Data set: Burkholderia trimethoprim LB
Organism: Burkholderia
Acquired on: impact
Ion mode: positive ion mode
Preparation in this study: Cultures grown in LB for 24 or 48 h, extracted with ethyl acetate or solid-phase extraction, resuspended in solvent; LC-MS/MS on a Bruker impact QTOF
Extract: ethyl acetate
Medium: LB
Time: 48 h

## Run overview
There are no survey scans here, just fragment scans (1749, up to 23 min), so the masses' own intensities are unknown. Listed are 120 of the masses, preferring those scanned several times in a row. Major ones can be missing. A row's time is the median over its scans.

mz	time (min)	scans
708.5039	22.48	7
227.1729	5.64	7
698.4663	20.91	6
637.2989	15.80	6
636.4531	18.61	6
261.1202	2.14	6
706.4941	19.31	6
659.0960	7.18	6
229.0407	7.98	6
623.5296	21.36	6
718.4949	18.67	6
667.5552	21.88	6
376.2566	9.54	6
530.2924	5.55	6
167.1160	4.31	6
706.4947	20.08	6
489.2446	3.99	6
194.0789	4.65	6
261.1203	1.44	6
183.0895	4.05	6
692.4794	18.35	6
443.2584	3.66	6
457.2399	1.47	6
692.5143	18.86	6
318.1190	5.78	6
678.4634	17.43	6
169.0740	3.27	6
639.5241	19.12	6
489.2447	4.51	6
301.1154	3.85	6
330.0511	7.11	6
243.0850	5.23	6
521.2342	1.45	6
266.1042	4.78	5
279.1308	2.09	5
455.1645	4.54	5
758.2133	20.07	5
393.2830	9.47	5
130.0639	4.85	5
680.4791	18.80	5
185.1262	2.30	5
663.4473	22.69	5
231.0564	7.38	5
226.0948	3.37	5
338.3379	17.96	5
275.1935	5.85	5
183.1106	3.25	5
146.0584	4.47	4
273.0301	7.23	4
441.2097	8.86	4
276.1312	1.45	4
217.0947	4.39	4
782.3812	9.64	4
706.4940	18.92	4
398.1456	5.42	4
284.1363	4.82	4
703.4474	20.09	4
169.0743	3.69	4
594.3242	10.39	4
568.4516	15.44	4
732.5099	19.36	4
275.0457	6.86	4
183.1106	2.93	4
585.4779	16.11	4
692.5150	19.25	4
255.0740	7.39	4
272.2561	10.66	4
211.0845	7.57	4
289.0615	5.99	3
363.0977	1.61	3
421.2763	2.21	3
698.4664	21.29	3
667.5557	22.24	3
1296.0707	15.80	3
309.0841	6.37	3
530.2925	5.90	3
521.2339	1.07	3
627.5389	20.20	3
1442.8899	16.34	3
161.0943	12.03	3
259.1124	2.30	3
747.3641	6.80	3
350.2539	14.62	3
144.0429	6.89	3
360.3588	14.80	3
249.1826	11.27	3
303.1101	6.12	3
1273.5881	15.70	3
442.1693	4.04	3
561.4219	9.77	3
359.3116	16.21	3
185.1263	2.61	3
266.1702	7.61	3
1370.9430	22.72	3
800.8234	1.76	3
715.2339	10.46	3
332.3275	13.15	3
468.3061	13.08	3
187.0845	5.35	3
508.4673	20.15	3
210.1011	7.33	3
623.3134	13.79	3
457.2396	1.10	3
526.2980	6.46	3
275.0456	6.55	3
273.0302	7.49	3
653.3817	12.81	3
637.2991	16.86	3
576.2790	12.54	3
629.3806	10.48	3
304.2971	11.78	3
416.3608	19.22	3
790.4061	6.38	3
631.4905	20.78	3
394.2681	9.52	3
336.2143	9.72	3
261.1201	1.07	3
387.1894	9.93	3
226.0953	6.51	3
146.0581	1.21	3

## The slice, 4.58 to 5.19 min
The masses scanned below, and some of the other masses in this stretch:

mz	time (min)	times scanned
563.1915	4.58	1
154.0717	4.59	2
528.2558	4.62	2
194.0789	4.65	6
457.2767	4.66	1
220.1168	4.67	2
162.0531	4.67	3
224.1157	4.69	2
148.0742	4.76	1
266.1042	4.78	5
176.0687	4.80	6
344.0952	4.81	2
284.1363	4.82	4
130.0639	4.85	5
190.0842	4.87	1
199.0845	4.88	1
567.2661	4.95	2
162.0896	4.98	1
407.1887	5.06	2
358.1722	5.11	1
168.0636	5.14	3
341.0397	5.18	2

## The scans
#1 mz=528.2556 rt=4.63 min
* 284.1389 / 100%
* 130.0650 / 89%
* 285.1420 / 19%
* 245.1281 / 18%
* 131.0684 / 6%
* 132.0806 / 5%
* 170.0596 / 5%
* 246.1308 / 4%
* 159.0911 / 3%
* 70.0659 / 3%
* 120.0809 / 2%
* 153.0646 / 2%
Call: Ion formula C30H34N5O4+; adduct and structure open. Confidence 0.96.

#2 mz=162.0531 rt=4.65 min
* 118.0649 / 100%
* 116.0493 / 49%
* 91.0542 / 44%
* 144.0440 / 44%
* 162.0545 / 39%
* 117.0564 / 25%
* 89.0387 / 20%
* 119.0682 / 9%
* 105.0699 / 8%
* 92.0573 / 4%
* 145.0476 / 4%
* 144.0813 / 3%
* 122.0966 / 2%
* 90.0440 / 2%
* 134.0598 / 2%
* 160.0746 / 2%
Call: C9H7NO2, seen as [M+H]+. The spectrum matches Indole-3-carboxylic acid, O=C(O)c1c[nH]c2ccccc12 (MSI level 2).

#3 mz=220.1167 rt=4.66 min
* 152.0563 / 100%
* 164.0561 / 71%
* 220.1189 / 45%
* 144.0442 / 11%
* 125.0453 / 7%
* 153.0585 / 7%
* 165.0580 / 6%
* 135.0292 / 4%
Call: Likely formula C10H13N5O ([M+H]+, ion C10H14N5O+). Confidence 0.99.
Ranked candidates for C10H13N5O [M+H]+: 8-oxo-isopentenyladenine, CC(C)=CCNc1ncnc2[nH]c(=O)[nH]c12: 0.42; 6-(3-methylbut-2-enylimino)-3,5-dihydropurin-2-one, CC(C)=CCN=C1NC(=O)NC2=NC=NC21: 0.18; something else: 0.40

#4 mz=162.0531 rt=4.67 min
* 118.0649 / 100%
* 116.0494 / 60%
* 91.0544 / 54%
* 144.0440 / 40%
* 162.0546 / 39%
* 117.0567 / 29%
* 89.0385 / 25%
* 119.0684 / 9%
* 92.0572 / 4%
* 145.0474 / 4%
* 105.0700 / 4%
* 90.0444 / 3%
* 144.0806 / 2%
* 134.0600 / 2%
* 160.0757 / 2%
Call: [M+H]+, C9H7NO2, O=C(O)c1c[nH]c2ccccc12, Indole-3-carboxylic acid [level 2]

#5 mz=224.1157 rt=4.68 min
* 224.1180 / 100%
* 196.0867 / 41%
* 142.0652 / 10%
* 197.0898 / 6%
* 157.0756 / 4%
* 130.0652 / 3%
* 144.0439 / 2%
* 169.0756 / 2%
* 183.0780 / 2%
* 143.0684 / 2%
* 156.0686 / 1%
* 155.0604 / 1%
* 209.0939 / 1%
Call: Ion formula C14H14N3+; adduct and structure open. Confidence 1.00.

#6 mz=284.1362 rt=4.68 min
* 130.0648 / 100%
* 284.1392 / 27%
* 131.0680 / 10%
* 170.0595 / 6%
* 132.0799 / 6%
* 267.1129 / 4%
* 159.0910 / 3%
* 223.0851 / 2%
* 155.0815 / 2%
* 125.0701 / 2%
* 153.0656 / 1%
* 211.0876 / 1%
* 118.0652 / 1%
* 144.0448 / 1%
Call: Ion formula C16H18N3O2+; adduct and structure open. Confidence 1.00.

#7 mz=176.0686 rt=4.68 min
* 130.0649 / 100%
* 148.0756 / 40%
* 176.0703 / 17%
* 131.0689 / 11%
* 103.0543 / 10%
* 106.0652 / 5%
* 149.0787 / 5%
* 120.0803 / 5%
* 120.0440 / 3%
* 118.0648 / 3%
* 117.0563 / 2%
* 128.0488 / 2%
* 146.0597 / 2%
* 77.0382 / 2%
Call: Ion formula C10H10NO2+; adduct and structure open. Confidence 1.00. Likely class: Indoles and derivatives.

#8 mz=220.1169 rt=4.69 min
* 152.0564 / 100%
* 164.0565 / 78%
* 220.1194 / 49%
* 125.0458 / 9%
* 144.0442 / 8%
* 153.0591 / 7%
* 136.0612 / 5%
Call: Likely formula C10H13N5O ([M+H]+, ion C10H14N5O+). Confidence 0.99.
Ranked candidates for C10H13N5O [M+H]+: 8-oxo-isopentenyladenine, CC(C)=CCNc1ncnc2[nH]c(=O)[nH]c12: 0.42; 6-(3-methylbut-2-enylimino)-3,5-dihydropurin-2-one, CC(C)=CCN=C1NC(=O)NC2=NC=NC21: 0.18; something else: 0.40

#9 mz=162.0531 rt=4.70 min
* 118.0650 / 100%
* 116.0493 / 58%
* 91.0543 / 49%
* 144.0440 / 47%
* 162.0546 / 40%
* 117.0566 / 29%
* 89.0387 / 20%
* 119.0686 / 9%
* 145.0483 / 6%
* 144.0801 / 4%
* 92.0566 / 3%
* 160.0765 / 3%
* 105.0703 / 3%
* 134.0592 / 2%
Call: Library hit: Indole-3-carboxylic acid; C9H7NO2; [M+H]+; C(=O)(O)c1c[nH]c2ccccc12. Stereochemistry is not determined.

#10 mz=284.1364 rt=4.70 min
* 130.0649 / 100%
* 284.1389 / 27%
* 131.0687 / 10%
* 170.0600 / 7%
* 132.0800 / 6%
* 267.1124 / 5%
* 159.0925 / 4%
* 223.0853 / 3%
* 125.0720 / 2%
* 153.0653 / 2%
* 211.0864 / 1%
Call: [M+H]+ of C16H17N3O2: cyclo(L-Trp-L-Pro), O=C1NC(Cc2c[nH]c3ccccc23)C(=O)N2CCCC12, or an isomer much like it. Confidence 0.98.

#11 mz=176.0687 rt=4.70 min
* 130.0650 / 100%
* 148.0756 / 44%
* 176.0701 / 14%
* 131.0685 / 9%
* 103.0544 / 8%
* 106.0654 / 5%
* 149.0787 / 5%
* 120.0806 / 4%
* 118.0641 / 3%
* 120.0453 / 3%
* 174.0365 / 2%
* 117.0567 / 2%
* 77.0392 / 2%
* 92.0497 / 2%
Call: Ion formula C10H10NO2+; adduct and structure open. Confidence 1.00.

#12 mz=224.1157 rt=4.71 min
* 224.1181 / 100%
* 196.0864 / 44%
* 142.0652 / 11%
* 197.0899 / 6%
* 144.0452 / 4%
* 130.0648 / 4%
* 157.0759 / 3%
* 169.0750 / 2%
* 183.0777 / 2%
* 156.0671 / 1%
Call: Ion formula C14H14N3+; adduct and structure open. Confidence 1.00.

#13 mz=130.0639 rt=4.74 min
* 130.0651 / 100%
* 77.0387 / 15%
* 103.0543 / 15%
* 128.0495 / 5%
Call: Ion formula C9H8N+; adduct and structure open. Confidence 1.00.

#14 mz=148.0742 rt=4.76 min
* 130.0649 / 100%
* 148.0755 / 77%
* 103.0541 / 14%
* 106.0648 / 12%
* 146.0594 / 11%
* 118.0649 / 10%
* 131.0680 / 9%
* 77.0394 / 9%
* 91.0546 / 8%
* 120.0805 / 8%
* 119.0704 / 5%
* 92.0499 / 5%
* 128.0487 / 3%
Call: Ion formula C9H10NO+; adduct and structure open. Possibly formed in the source. Confidence 1.00.

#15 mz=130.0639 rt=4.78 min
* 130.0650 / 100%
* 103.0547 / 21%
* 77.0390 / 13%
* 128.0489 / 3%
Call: Ion formula C9H8N+; adduct and structure open. Possibly formed in the source. Confidence 1.00.

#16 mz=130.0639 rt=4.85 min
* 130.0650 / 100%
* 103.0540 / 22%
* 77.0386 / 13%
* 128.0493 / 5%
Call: Ion formula C9H8N+; adduct and structure open. Confidence 1.00.

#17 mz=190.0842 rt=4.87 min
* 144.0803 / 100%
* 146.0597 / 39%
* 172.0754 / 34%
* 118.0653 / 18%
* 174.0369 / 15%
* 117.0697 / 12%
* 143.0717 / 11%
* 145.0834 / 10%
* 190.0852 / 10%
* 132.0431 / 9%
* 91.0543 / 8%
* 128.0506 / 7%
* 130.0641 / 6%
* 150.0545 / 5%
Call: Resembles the [M+H-H2O]+ spectrum of Indolelactic acid (O=C(O)C(O)Cc1c[nH]c2ccccc12, m/z 188.0706); the precursor differs by +H2. That gives C11H12NO2+. Treat the relationship as a lead only.

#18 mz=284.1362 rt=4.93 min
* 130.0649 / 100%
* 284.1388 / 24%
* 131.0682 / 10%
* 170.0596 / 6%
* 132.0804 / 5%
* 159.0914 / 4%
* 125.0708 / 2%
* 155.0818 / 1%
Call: [M+H]+ of C16H17N3O2: cyclo(L-Trp-L-Pro), O=C1NC(Cc2c[nH]c3ccccc23)C(=O)N2CCCC12, or an isomer much like it. Confidence 0.98. Likely class: Carboxylic acids and derivatives.

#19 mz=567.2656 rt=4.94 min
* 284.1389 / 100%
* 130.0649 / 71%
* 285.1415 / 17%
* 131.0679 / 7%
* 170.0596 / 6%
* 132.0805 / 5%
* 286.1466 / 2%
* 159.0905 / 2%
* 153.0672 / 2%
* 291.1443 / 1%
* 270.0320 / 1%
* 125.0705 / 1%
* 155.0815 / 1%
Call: Ion formula C32H35N6O4+; adduct and structure open. Confidence 1.00. Likely class: Carboxylic acids and derivatives.

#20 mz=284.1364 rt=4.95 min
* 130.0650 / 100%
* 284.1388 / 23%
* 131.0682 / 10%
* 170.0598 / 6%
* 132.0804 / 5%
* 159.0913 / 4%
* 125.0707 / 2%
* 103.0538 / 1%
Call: Ion formula C16H18N3O2+; adduct and structure open. Confidence 1.00.

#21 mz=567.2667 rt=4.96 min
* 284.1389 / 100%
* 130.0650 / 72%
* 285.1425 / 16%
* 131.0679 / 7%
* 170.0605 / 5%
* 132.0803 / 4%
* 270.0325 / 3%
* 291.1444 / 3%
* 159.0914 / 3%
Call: Ion formula C32H35N6O4+; adduct and structure open. Confidence 1.00. Likely class: Carboxylic acids and derivatives.

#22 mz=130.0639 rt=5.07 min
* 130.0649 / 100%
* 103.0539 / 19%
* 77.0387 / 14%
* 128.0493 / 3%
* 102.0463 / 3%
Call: Ion formula C9H8N+; adduct and structure open. Confidence 1.00.

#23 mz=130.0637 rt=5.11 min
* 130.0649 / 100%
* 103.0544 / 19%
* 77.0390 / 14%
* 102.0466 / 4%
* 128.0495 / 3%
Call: Ion formula C9H8N+; adduct and structure open. Confidence 1.00.

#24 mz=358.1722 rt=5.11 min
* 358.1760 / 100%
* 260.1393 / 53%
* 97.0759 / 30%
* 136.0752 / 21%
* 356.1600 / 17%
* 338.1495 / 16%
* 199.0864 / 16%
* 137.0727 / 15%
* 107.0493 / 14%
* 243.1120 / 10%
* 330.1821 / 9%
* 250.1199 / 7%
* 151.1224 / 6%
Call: Likely formula C19H23N3O4 ([M+H]+, ion C19H24N3O4+). Confidence 0.96.

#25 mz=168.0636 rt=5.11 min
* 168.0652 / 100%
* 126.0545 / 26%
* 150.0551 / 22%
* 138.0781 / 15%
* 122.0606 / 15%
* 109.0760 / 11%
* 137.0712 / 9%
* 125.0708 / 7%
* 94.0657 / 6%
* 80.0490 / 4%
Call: Likely formula C8H9NO3 ([M+H]+, ion C8H10NO3+). Confidence 0.98.
Ranked candidates for C8H9NO3 [M+H]+: 2-acetyl-3-hydroxy-1-methylpyridin-4-one, CC(=O)c1c(O)c(=O)ccn1C: 0.18; something else: 0.82

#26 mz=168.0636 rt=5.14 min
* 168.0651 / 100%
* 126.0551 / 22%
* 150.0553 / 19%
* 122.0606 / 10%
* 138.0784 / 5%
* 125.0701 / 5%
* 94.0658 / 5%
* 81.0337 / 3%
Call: Likely formula C8H9NO3 ([M+H]+, ion C8H10NO3+). Confidence 0.99.
Ranked candidates for C8H9NO3 [M+H]+: 2-acetyl-3-hydroxy-1-methylpyridin-4-one, CC(=O)c1c(O)c(=O)ccn1C: 0.06; Pyridoxal, Cc1ncc(CO)c(C=O)c1O: 0.05; something else: 0.89

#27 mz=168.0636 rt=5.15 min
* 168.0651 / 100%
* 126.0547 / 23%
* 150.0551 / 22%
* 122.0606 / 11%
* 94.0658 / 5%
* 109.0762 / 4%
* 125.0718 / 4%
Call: Likely formula C8H9NO3 ([M+H]+, ion C8H10NO3+). Confidence 0.99.

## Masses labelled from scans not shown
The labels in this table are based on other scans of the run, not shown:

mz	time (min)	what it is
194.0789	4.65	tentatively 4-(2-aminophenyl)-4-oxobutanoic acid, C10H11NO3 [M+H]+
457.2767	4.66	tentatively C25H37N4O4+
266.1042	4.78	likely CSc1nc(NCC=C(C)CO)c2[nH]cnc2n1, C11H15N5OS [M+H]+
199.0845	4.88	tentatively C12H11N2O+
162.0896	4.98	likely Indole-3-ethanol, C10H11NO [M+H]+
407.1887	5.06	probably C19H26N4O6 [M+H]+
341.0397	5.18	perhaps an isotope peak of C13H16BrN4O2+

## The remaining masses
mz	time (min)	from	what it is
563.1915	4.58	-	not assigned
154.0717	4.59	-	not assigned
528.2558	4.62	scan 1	C30H34N5O4+
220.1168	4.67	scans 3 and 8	probably C10H13N5O [M+H]+
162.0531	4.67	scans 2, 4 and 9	putatively Indole-3-carboxylic acid, C9H7NO2 [M+H]+
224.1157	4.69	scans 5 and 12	C14H14N3+
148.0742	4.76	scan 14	C9H10NO+
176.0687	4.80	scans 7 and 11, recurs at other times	C10H10NO2+ (perhaps background, or a peak's tail)
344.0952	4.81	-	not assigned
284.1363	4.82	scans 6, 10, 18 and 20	cyclo(L-Trp-L-Pro) or an isomer, C16H17N3O2 [M+H]+
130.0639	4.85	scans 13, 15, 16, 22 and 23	C9H8N+
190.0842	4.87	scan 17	C11H12NO2+
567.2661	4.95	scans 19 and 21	C32H35N6O4+
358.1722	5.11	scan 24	probably C19H23N3O4 [M+H]+
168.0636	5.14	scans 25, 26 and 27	probably C8H9NO3 [M+H]+